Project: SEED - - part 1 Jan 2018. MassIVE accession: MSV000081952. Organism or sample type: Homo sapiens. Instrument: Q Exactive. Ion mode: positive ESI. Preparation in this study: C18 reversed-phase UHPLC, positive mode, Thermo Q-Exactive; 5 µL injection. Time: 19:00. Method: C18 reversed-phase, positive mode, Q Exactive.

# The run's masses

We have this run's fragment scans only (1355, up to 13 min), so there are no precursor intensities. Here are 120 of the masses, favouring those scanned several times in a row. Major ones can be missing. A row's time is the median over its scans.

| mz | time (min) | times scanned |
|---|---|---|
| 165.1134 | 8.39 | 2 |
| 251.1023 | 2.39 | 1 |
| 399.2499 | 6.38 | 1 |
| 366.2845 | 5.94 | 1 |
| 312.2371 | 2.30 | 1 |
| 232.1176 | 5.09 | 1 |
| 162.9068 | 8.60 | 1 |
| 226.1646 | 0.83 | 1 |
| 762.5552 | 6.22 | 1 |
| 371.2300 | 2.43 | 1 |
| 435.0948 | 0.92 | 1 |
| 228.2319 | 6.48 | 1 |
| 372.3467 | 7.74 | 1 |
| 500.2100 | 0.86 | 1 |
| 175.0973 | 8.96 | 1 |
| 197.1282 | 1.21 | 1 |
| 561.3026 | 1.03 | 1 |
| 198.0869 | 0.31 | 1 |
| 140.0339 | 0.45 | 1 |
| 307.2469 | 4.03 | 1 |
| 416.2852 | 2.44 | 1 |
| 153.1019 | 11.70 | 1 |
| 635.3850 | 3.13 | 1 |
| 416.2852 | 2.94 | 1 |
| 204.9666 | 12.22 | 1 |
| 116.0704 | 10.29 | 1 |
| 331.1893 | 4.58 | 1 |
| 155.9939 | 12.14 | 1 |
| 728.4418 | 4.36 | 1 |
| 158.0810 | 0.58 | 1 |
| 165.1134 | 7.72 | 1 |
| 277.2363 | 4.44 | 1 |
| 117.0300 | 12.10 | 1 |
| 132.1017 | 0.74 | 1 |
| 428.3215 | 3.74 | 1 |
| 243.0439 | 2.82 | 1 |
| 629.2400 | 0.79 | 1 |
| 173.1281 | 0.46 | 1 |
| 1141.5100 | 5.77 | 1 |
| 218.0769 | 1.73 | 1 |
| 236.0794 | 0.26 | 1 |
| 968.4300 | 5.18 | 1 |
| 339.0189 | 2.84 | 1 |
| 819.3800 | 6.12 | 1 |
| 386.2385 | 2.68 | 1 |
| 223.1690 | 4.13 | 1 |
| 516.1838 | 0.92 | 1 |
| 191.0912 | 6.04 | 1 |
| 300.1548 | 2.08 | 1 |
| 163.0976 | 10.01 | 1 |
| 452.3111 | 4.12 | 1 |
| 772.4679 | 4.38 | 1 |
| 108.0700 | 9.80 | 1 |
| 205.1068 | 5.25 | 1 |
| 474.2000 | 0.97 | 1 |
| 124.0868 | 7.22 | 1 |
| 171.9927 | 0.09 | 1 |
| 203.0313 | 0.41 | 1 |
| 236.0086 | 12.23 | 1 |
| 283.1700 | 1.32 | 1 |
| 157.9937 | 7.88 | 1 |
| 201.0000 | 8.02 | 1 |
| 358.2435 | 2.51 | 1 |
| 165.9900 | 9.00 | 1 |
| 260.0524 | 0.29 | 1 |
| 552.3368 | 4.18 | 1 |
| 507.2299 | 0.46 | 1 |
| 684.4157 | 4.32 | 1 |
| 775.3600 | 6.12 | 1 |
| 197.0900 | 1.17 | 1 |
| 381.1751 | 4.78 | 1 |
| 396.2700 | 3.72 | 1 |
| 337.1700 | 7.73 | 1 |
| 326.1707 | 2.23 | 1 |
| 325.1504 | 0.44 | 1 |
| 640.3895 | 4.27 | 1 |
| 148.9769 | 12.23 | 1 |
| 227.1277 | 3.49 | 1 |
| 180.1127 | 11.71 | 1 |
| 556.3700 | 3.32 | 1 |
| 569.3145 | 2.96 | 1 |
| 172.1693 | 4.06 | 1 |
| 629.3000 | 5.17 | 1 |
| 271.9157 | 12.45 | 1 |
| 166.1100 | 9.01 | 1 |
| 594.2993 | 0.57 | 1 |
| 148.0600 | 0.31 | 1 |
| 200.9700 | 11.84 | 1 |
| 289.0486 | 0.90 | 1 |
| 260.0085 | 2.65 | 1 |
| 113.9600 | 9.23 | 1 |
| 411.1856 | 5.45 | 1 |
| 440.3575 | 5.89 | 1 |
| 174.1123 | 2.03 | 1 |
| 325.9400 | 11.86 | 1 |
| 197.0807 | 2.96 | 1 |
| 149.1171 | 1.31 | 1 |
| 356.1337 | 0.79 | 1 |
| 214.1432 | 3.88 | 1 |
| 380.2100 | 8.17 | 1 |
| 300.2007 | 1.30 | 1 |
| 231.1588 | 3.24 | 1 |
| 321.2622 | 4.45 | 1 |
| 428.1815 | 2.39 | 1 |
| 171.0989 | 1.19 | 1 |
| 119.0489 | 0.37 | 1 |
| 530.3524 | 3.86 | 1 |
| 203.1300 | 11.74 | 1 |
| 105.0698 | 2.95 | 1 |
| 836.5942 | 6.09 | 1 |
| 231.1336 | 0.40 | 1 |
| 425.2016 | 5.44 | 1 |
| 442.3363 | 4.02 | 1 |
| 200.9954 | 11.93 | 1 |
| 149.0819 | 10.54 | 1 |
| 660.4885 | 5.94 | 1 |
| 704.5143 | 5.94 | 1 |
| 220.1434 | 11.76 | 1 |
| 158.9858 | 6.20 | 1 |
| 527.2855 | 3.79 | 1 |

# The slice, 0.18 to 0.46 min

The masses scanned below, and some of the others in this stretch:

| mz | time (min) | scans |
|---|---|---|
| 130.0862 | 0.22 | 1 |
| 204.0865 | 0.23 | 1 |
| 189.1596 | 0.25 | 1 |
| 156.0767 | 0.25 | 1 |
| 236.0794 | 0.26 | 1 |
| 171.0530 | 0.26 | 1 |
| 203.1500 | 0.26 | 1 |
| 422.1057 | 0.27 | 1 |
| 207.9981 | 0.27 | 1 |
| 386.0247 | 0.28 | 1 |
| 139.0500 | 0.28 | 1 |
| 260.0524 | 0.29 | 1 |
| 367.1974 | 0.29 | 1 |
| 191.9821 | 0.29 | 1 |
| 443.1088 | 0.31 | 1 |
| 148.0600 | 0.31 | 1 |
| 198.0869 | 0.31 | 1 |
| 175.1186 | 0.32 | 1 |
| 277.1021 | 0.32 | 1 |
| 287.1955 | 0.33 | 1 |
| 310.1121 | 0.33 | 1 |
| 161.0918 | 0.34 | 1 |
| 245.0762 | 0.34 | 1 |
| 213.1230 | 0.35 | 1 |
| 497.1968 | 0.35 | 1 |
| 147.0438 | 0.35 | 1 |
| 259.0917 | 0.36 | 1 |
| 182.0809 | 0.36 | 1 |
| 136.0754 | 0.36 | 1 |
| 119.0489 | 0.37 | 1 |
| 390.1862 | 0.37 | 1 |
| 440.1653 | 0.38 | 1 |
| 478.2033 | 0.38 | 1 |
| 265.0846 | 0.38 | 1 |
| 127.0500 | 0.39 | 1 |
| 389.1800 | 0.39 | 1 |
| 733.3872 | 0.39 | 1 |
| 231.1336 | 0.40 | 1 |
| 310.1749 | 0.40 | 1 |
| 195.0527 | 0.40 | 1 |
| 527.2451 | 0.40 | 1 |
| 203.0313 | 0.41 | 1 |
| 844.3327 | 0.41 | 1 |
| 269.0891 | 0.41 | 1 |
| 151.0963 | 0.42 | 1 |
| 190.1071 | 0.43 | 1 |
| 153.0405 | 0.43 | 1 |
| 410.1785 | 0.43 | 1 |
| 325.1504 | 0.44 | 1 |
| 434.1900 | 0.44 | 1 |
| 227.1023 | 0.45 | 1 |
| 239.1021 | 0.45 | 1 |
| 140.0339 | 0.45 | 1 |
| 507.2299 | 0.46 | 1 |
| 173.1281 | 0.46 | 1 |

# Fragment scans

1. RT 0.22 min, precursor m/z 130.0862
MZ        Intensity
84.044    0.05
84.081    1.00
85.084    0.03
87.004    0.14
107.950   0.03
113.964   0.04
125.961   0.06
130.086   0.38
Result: The ion is C6H12NO2+. Likely class: Carboxylic acids and derivatives. Possibly formed in the source.
Peak assignments: 84.044 C4H6NO+ | 84.081 C5H10N+ | 130.086 C6H12NO2+ (precursor)

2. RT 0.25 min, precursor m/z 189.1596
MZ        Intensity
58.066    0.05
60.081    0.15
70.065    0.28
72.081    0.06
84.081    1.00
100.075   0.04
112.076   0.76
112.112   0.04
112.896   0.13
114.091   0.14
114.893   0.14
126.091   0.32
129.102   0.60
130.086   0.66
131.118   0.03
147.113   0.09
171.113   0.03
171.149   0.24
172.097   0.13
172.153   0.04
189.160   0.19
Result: The ion is C9H21N2O2+.
Peak assignments: 58.066 C3H8N+ | 60.081 C3H10N+ | 70.065 C4H8N+ | 72.081 C4H10N+ | 84.081 C5H10N+ | 112.076 C6H10NO+ | 114.091 C6H12NO+ | 126.091 C7H12NO+ | 129.102 C6H13N2O+ | 130.086 C6H12NO2+ | 147.113 C6H15N2O2+ | 171.149 C9H19N2O+ | 189.160 C9H21N2O2+ (precursor)

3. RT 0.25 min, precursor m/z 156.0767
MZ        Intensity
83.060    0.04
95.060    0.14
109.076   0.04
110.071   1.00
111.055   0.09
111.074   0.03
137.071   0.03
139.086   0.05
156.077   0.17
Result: The ion is C6H10N3O2+. Likely class: Carboxylic acids and derivatives. Possibly formed in the source.
Peak assignments: 95.060 C5H7N2+ | 110.071 C5H8N3+ | 111.055 C5H7N2O+ | 156.077 C6H10N3O2+ (precursor)

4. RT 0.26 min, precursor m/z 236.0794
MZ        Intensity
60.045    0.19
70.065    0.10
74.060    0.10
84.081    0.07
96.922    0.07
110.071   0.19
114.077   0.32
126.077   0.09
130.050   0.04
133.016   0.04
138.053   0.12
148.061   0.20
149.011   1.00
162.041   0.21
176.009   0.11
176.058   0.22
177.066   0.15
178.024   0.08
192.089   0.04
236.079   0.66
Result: Neutral losses: C2H4O2 to 176.058. Fragments with one fitting formula: 110.071 C5H8N3+, 84.081 C5H10N+, 74.060 C3H8NO+, 70.065 C4H8N+, 60.045 C2H6NO+.

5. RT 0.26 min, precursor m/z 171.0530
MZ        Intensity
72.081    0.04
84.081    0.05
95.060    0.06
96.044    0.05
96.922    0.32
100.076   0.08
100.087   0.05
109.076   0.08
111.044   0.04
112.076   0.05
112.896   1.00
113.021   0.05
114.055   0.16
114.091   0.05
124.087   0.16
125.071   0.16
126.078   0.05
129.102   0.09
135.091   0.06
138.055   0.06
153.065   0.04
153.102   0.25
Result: Tentative composition C5H12KN2O2+. This ion alone may not settle the call. Much of the strong signal is not assigned to this ion.

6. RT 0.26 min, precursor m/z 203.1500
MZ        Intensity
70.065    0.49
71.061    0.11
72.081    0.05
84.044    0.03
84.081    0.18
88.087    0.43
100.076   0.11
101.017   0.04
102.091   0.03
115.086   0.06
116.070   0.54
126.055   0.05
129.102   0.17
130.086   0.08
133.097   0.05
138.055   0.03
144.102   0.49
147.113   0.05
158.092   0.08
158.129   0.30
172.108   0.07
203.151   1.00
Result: Ion C8H19N4O2+, likely [M+H]+ of C8H18N4O2; structure open. Likely class: Carboxylic acids and derivatives.
Possible structures for C8H18N4O2 [M+H]+ (probability): 0.20 Symmetric dimethylarginine, CN=C(NC)NCCCC(N)C(=O)O | 0.80 other
Peak assignments: 70.065 C4H8N+ | 71.061 C3H7N2+ | 72.081 C4H10N+ | 84.044 C4H6NO+ | 84.081 C5H10N+ | 88.087 C3H10N3+ | 100.076 C5H10NO+ | 102.091 C5H12NO+ | 115.086 C5H11N2O+ | 116.070 C5H10NO2+ | 129.102 C6H13N2O+ | 130.086 C6H12NO2+ | 133.097 C5H13N2O2+ | 144.102 C7H14NO2+ | 147.113 C6H15N2O2+ | 158.092 C6H12N3O2+ | 158.129 C7H16N3O+ | 172.108 C7H14N3O2+ | 203.151 C8H19N4O2+ (precursor)

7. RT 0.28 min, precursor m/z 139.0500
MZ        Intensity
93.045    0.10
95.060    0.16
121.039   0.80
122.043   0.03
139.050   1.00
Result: C6H6N2O2, seen as [M+H]+. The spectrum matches Urocanic acid, O=C(O)C=Cc1c[nH]cn1 (MSI level 2). Compound class: Organoheterocyclic compounds / Azoles.
Peak assignments: 93.045 C5H5N2+ | 95.060 C5H7N2+ | 121.039 C6H5N2O+ | 139.050 C6H7N2O2+ (precursor)

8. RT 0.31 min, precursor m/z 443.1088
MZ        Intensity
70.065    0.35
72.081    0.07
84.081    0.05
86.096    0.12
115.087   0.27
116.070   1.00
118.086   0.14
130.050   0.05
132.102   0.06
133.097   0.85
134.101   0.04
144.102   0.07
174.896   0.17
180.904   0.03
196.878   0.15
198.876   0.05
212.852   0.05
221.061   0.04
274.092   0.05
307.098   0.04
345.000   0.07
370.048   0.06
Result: Fragments with one fitting formula: 133.097 C5H13N2O2+, 132.102 C6H14NO2+, 130.050 C5H8NO3+, 118.086 C5H12NO2+, 116.070 C5H10NO2+, 115.087 C5H11N2O+, 86.096 C5H12N+, 72.081 C4H10N+, 70.065 C4H8N+. Formula candidates: C22H23N2O4S2+ 0.34; C21H19N2O9+ 0.13.

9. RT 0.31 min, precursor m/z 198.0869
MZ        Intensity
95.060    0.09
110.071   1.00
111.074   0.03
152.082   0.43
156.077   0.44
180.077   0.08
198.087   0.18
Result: [M+H]+ of N-Acetylhistidine (C8H11N3O3); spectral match. CC(O)=NC(Cc1cnc[nH]1)C(=O)O. Class: Organic acids and derivatives / Carboxylic acids and derivatives.
Peak assignments: 95.060 C5H7N2+ | 110.071 C5H8N3+ histidine immonium | 152.082 C7H10N3O+ | 156.077 C6H10N3O2+ | 180.077 C8H10N3O2+ | 198.087 C8H12N3O3+ (precursor)

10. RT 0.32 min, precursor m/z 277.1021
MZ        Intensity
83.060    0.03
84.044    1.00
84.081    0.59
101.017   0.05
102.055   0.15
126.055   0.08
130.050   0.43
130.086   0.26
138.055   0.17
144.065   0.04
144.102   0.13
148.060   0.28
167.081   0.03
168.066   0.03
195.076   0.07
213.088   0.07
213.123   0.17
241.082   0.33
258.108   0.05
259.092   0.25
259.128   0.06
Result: Tentatively Glu-glu, NC(CCC(=O)O)C(=O)NC(CCC(=O)O)C(=O)O or a related isomer (C10H16N2O7, [M+H]+). Likely class: Carboxylic acids and derivatives.
Peak assignments: 84.044 C4H6NO+ | 84.081 C5H10N+ | 102.055 C4H8NO2+ | 126.055 C6H8NO2+ | 130.050 C5H8NO3+ | 130.086 C6H12NO2+ | 138.055 C7H8NO2+ | 144.065 C6H10NO3+ | 144.102 C7H14NO2+ | 148.060 C5H10NO4+ | 195.076 C9H11N2O3+ | 213.088 C9H13N2O4+ | 241.082 C10H13N2O5+ | 259.092 C10H15N2O6+

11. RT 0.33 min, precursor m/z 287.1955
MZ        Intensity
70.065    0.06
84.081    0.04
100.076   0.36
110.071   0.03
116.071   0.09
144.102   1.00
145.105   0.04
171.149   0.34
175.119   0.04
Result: Tentative composition C14H27N2O4+.
Peak assignments: 70.065 C4H8N+ | 100.076 C5H10NO+ | 116.071 C5H10NO2+ | 144.102 C7H14NO2+ | 171.149 C9H19N2O+

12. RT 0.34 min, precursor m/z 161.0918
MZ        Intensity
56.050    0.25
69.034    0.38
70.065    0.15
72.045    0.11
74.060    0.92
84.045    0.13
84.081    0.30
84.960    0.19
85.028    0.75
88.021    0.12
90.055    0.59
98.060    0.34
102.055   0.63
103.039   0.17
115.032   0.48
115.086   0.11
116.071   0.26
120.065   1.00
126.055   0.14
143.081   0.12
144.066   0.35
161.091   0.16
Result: The ion is C6H13N2O3+.
Peak assignments: 56.050 C3H6N+ | 69.034 C4H5O+ | 70.065 C4H8N+ | 72.045 C3H6NO+ | 74.060 C3H8NO+ | 84.045 C4H6NO+ | 84.081 C5H10N+ | 85.028 C4H5O2+ | 90.055 C3H8NO2+ | 98.060 C5H8NO+ | 102.055 C4H8NO2+ | 103.039 C4H7O3+ | 115.086 C5H11N2O+ | 116.071 C5H10NO2+ | 120.065 C4H10NO3+ | 126.055 C6H8NO2+ | 143.081 C6H11N2O2+ | 144.066 C6H10NO3+ | 161.091 C6H13N2O3+ (precursor)

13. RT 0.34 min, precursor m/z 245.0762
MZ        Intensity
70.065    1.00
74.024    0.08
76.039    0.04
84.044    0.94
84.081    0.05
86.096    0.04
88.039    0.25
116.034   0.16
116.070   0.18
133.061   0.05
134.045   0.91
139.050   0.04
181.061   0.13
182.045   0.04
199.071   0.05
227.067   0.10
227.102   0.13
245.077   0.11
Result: Ion C9H13N2O6+, likely [M+H]+ of C9H12N2O6; structure open.
Possible structures (probability): 0.50 PyroGlu-Asp, O=C(O)CC(NC(=O)C1CCC(=O)N1)C(=O)O as [M+H]+ | 0.04 NC(CCC(=O)O)C(=O)NC(CC(=O)O)C(=O)O as [M+H-H2O]+ | 0.46 other
Peak assignments: 70.065 C4H8N+ | 74.024 C2H4NO2+ | 84.044 C4H6NO+ | 84.081 C5H10N+ | 88.039 C3H6NO2+ | 116.034 C4H6NO3+ | 116.070 C5H10NO2+ | 133.061 C4H9N2O3+ | 134.045 C4H8NO4+ | 181.061 C8H9N2O3+ | 199.071 C8H11N2O4+ | 227.067 C9H11N2O5+ | 245.077 C9H13N2O6+ (precursor)

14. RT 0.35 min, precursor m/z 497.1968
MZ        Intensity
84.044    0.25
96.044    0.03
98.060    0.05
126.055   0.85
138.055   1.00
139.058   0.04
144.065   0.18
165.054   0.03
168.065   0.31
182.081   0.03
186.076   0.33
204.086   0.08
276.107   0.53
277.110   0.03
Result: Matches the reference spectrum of (NAG)(NAM)-None. Formula C19H32N2O13, ion [M+H]+, structure CC(=O)NC1C(OC2C(CO)OC(O)C(NC(C)=O)C2OC(C)C(=O)O)OC(CO)C(O)C1O. Compound class: Organic oxygen compounds > Organooxygen compounds.
Peak assignments: 84.044 C4H6NO+ | 98.060 C5H8NO+ | 126.055 C6H8NO2+ | 138.055 C7H8NO2+ | 144.065 C6H10NO3+ | 168.065 C8H10NO3+ | 186.076 C8H12NO4+ | 204.086 C8H14NO5+ HexNAc oxonium | 276.107 C11H18NO7+ from *C1C(CO)OC(O)C(NC(C)=O)C1OC(C)C(=O)O

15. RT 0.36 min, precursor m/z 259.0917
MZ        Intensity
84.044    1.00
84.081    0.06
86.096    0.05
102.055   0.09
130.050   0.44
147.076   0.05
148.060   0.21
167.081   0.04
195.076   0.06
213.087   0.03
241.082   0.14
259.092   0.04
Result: Comes out with scan 10, and the two masses fit one molecule, C10H16N2O7, as [M+H]+ there and [M+H-H2O]+ here. The ion is then C10H15N2O6+.
Peak assignments: 84.044 C4H6NO+ | 84.081 C5H10N+ | 86.096 C5H12N+ | 102.055 C4H8NO2+ | 130.050 C5H8NO3+ | 147.076 C5H11N2O3+ | 148.060 C5H10NO4+ | 195.076 C9H11N2O3+ | 241.082 C10H13N2O5+ | 259.092 C10H15N2O6+ (precursor)

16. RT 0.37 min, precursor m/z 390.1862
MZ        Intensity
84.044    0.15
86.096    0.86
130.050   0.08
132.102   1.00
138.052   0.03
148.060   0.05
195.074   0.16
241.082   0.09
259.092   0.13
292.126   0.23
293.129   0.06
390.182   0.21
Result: Ion C16H28N3O8+, likely [M+H]+ of C16H27N3O8; structure open.
Possible structures for C16H27N3O8 [M+H]+ (probability): 0.30 Glu-Glu-Ile, CCC(C)C(NC(=O)C(CCC(=O)O)NC(=O)C(N)CCC(=O)O)C(=O)O | 0.10 Glu-Glu-Leu, CC(C)CC(NC(=O)C(CCC(=O)O)NC(=O)C(N)CCC(=O)O)C(=O)O | 0.03 Glu-Ile-Glu, CCC(C)C(NC(=O)C(N)CCC(=O)O)C(=O)NC(CCC(=O)O)C(=O)O | 0.57 other
Peak assignments: 84.044 C4H6NO+ | 86.096 C5H12N+ | 130.050 C5H8NO3+ | 132.102 C6H14NO2+ | 148.060 C5H10NO4+ | 241.082 C10H13N2O5+ | 259.092 C10H15N2O6+ | 390.182 C16H28N3O8+ (precursor)

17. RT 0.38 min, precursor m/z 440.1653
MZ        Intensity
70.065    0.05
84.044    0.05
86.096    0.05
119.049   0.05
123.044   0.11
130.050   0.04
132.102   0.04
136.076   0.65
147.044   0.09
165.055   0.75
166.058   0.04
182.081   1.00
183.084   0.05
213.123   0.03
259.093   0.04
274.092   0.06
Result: Ion C19H26N3O9+, likely [M+H]+ of C19H25N3O9; structure open. Likely class: Carboxylic acids and derivatives.
Possible structures for C19H25N3O9 [M+H]+ (probability): 0.43 Glu-Glu-Tyr, NC(CCC(=O)O)C(=O)NC(CCC(=O)O)C(=O)NC(Cc1ccc(O)cc1)C(=O)O | 0.57 other
Peak assignments: 70.065 C4H8N+ | 84.044 C4H6NO+ | 86.096 C5H12N+ | 119.049 C8H7O+ | 123.044 C7H7O2+ | 132.102 C6H14NO2+ | 136.076 C8H10NO+ | 147.044 C9H7O2+ | 165.055 C9H9O3+ | 182.081 C9H12NO3+ | 274.092 C11H16NO7+

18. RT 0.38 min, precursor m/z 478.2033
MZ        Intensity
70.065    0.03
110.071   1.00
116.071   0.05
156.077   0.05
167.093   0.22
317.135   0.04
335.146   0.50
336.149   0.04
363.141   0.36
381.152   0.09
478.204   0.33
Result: Ion C20H28N7O7+, likely [M+H]+ of C20H27N7O7; structure open. Likely class: Polypeptides.
Possible structures for C20H27N7O7 [M+H]+ (probability): 0.18 O=C(CNC(=O)C1CCC(=O)N1)NCC(=O)NC(Cc1cnc[nH]1)C(=O)N1CCCC1C(=O)O (in silico) | 0.82 other
Peak assignments: 110.071 C5H8N3+ | 116.071 C5H10NO2+ | 156.077 C6H10N3O2+ | 167.093 C7H11N4O+ | 335.146 C14H19N6O4+ | 363.141 C15H19N6O5+ | 381.152 C15H21N6O6+ | 478.204 C20H28N7O7+ (precursor)

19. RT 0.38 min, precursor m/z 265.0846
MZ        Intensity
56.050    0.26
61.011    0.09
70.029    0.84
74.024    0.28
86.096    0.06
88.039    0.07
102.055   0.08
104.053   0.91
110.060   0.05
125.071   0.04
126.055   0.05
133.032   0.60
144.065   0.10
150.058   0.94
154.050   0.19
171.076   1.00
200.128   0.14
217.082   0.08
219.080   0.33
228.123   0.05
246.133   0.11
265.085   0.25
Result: Likely CSCCC(NC(=O)CC(N)C(=O)O)C(=O)O (C9H16N2O5S, [M+H]+).
Possible structures for C9H16N2O5S [M+H]+ (probability): 0.79 CSCCC(NC(=O)CC(N)C(=O)O)C(=O)O | 0.21 other
Peak assignments: 56.050 C3H6N+ | 61.011 C2H5S+ | 70.029 C3H4NO+ | 74.024 C2H4NO2+ | 86.096 C5H12N+ | 88.039 C3H6NO2+ | 102.055 C4H8NO2+ | 104.053 C4H10NS+ | 110.060 C6H8NO+ | 125.071 C6H9N2O+ | 126.055 C6H8NO2+ | 133.032 C5H9O2S+ from *C(CCSC)C(=O)O | 144.065 C6H10NO3+ | 150.058 C5H12NO2S+ from *NC(CCSC)C(=O)O | 154.050 C7H8NO3+ | 171.076 C7H11N2O3+ | 217.082 C8H13N2O5+ | 219.080 C8H15N2O3S+ | 265.085 C9H17N2O5S+ (precursor)

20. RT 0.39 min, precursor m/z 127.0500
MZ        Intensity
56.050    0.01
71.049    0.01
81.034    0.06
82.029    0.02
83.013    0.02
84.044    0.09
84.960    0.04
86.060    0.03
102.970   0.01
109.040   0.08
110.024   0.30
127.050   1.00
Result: Level 3: C5H6N2O2 | [M+H]+ | Thymine or isomer | Oc1nc(O)ncc1C. (Organoheterocyclic compounds / Diazines).
Peak assignments: 56.050 C3H6N+ | 82.029 C4H4NO+ | 84.044 C4H6NO+ | 109.040 C5H5N2O+ | 110.024 C5H4NO2+ | 127.050 C5H7N2O2+ (precursor)

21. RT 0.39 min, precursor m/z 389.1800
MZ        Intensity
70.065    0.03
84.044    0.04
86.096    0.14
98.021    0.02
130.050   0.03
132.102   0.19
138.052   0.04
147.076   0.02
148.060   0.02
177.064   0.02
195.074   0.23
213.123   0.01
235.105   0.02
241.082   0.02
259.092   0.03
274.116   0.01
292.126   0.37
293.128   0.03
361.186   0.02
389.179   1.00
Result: Ion C17H26N4NaO5+, likely [M+Na]+ of C17H26N4O5; structure open. Likely class: Polypeptides.
Possible structures for C17H26N4O5 [M+Na]+ (probability): 0.53 NCC(=O)N1CCCC1C(=O)N1CCCC1C(=O)N1CCCC1C(=O)O | 0.47 other
Peak assignments: 70.065 C4H8N+ | 84.044 C4H6NO+ | 86.096 C5H12N+ | 98.021 C2H5NNaO2+ | 130.050 C5H8NO3+ | 132.102 C6H14NO2+ | 138.052 C5H9NNaO2+ | 147.076 C5H11N2O3+ | 148.060 C5H10NO4+ | 177.064 C7H10N2NaO2+ | 195.074 C7H12N2NaO3+ | 235.105 C10H16N2NaO3+ | 241.082 C10H13N2O5+ | 292.126 C12H19N3NaO4+ | 361.186 C16H26N4NaO4+ | 389.179 C17H26N4NaO5+ (precursor)

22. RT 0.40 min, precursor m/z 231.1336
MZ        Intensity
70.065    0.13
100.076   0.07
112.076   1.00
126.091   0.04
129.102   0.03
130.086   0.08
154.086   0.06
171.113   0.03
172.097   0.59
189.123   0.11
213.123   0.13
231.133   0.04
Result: Ion C10H19N2O4+, likely [M+H]+ of C10H18N2O4; structure open. Likely class: Carboxylic acids and derivatives.
Peak assignments: 70.065 C4H8N+ | 100.076 C5H10NO+ | 112.076 C6H10NO+ | 126.091 C7H12NO+ | 130.086 C6H12NO2+ | 154.086 C8H12NO2+ | 172.097 C8H14NO3+ | 189.123 C8H17N2O3+ | 213.123 C10H17N2O3+ | 231.133 C10H19N2O4+ (precursor)

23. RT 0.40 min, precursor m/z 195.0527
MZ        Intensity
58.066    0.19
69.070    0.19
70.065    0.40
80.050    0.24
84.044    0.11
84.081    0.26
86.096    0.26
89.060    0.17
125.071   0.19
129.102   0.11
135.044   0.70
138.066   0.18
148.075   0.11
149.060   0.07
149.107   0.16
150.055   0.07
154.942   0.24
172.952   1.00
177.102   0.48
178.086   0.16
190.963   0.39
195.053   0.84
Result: Fragments with one fitting formula: 89.060 C4H9O2+, 86.096 C5H12N+, 84.081 C5H10N+, 84.044 C4H6NO+, 80.050 C5H6N+, 70.065 C4H8N+, 58.066 C3H8N+.

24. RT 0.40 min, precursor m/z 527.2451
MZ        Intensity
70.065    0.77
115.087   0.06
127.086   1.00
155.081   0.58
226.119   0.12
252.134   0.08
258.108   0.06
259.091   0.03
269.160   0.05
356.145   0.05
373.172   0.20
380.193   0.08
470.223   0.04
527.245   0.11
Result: Fragments with one fitting formula: 155.081 C7H11N2O2+, 127.086 C6H11N2O+, 115.087 C5H11N2O+, 70.065 C4H8N+. Formula candidates: C22H35N6O9+ 0.18.

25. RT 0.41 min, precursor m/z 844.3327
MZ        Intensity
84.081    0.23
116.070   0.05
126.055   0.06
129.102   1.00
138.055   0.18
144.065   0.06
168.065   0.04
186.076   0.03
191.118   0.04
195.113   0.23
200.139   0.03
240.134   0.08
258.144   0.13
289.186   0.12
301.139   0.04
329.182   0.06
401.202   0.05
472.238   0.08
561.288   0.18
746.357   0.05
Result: Likely CC(=O)NC1C(OP(=O)(O)O)OC(CO)C(O)C1OC(C)C(=O)NC(C)C(=O)NC(CCC(=O)NC(CCCCN)C(=O)NC(C)C(=O)NC(C)C(=O)O)C(=O)O or a close isomer (C31H54N7O18P, [M+H]+).
Peak assignments: 84.081 C5H10N+ | 116.070 C5H10NO2+ | 126.055 C6H8NO2+ | 129.102 C6H13N2O+ | 138.055 C7H8NO2+ | 144.065 C6H10NO3+ | 289.186 C12H25N4O4+ | 746.357 C31H52N7O14+

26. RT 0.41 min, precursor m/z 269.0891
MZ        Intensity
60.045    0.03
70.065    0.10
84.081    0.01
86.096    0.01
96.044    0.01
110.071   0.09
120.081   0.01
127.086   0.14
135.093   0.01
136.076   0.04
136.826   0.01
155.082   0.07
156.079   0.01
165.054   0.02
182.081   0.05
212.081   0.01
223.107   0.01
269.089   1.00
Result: Elutes with scan 22, and together they fit one molecule, C10H18N2O4, as [M+H]+ there and [M+K]+ here. So this ion is probably C10H18KN2O4+.
Peak assignments: 60.045 C2H6NO+ | 70.065 C4H8N+ | 84.081 C5H10N+ | 86.096 C5H12N+ | 96.044 C5H6NO+ | 120.081 C8H10N+ | 127.086 C6H11N2O+ | 136.076 C8H10NO+ | 155.082 C7H11N2O2+ | 156.079 C6H15KNO+ | 165.054 C9H9O3+ | 182.081 C9H12NO3+ | 269.089 C10H18KN2O4+ (precursor)

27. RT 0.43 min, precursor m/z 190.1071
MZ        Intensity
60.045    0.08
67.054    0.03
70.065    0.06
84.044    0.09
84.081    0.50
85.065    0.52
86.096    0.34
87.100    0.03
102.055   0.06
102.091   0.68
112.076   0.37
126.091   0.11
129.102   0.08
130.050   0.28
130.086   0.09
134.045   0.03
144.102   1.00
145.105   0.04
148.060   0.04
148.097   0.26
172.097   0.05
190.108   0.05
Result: The ion is C8H16NO4+. Likely class: Carboxylic acids and derivatives.
Peak assignments: 60.045 C2H6NO+ | 70.065 C4H8N+ | 84.044 C4H6NO+ | 84.081 C5H10N+ | 85.065 C5H9O+ | 86.096 C5H12N+ | 102.055 C4H8NO2+ | 102.091 C5H12NO+ | 112.076 C6H10NO+ | 126.091 C7H12NO+ | 130.050 C5H8NO3+ | 130.086 C6H12NO2+ | 144.102 C7H14NO2+ | 148.060 C5H10NO4+ | 148.097 C6H14NO3+ | 172.097 C8H14NO3+ | 190.108 C8H16NO4+ (precursor)

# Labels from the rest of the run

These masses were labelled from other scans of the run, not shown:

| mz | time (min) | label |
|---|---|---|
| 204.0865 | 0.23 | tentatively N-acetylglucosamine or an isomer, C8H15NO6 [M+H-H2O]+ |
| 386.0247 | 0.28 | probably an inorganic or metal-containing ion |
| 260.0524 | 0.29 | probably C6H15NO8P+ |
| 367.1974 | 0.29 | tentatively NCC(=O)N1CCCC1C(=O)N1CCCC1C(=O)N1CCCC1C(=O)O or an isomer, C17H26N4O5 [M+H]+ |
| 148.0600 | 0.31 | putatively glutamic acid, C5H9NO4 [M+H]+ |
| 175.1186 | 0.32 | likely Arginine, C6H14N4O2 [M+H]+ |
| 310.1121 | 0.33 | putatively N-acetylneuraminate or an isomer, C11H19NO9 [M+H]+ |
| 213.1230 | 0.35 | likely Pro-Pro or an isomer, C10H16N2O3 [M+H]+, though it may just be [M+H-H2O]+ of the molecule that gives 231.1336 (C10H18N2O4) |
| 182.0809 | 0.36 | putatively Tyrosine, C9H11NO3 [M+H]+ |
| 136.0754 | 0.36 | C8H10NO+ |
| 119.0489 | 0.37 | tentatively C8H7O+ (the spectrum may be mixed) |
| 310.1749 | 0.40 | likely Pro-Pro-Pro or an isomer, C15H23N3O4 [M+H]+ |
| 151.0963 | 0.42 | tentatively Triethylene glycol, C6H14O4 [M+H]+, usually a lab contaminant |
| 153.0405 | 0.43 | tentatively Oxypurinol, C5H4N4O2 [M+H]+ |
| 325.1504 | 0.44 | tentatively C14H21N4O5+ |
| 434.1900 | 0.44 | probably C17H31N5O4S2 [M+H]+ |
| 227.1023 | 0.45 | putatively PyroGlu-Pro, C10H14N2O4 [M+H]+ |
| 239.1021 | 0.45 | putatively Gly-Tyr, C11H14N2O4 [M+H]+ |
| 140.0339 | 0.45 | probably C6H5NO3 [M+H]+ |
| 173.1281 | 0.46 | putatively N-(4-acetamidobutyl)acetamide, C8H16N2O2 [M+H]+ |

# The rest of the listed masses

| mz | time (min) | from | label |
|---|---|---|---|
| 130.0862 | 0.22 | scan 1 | C6H12NO2+ |
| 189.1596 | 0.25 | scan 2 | C9H21N2O2+ |
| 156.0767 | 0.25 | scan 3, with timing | probably [M+NH4]+ of the molecule that gives 139.0500 (putatively Urocanic acid) |
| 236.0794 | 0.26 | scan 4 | unknown |
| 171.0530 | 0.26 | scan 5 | tentatively C5H12KN2O2+ (the spectrum may be mixed) |
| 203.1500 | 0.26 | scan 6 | probably C8H18N4O2 [M+H]+ |
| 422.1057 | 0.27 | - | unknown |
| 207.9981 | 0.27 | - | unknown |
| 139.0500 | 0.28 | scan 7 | putatively Urocanic acid, C6H6N2O2 [M+H]+ |
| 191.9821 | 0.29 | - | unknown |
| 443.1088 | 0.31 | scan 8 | unknown |
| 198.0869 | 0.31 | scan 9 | putatively N-Acetylhistidine, C8H11N3O3 [M+H]+ |
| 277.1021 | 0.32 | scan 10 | tentatively Glu-glu or an isomer, C10H16N2O7 [M+H]+ |
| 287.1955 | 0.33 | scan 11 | tentatively C14H27N2O4+ |
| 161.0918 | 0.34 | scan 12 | C6H13N2O3+ |
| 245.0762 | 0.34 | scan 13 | probably C9H12N2O6 [M+H]+ |
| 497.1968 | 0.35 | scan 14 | putatively (NAG)(NAM)-None, C19H32N2O13 [M+H]+ |
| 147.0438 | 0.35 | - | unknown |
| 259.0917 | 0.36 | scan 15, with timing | probably [M+H-H2O]+ of the molecule that gives 277.1021 (tentatively Glu-glu or an isomer) |
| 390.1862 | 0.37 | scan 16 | probably C16H27N3O8 [M+H]+ |
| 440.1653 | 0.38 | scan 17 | probably C19H25N3O9 [M+H]+ |
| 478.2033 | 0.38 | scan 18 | probably C20H27N7O7 [M+H]+ |
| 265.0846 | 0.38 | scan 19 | likely CSCCC(NC(=O)CC(N)C(=O)O)C(=O)O, C9H16N2O5S [M+H]+ |
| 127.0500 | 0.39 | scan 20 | tentatively Thymine or an isomer, C5H6N2O2 [M+H]+ |
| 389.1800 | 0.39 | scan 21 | probably C17H26N4O5 [M+Na]+ |
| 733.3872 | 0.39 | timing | probably [2M+H]+ of the molecule that gives 389.1800 (C17H26N4O5) |
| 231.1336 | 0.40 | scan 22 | probably C10H18N2O4 [M+H]+ |
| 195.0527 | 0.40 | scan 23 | unknown |
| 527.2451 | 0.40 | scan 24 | unknown |
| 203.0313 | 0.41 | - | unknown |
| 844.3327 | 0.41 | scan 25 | likely CC(=O)NC1C(OP(=O)(O)O)OC(CO)C(O)C1OC(C)C(=O)NC(C)C(=O)NC(CCC(=O)NC(CCCCN)C(=O)NC(C)C(=O)NC(C)C(=O)O)C(=O)O or an isomer, C31H54N7O18P [M+H]+ |
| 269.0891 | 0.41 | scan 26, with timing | probably [M+K]+ of the molecule that gives 231.1336 (C10H18N2O4) |
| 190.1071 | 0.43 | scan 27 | C8H16NO4+ |
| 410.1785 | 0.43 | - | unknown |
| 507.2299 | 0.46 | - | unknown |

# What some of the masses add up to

- At 0.28 min, 2 masses probably come from one molecule, putatively Urocanic acid (C6H6N2O2): 139.0500 [M+H]+ and 156.0767 [M+NH4]+.
- At 0.32 min, 2 masses probably come from one molecule, tentatively Glu-glu or an isomer (C10H16N2O7): 277.1021 [M+H]+ and 259.0917 [M+H-H2O]+.
- At 0.39 min, 2 masses probably come from one molecule, C17H26N4O5: 389.1800 [M+Na]+ and 733.3872 [2M+H]+.
- At 0.40 min, 2 masses probably come from one molecule, C10H18N2O4: 231.1336 [M+H]+ and 269.0891 [M+K]+.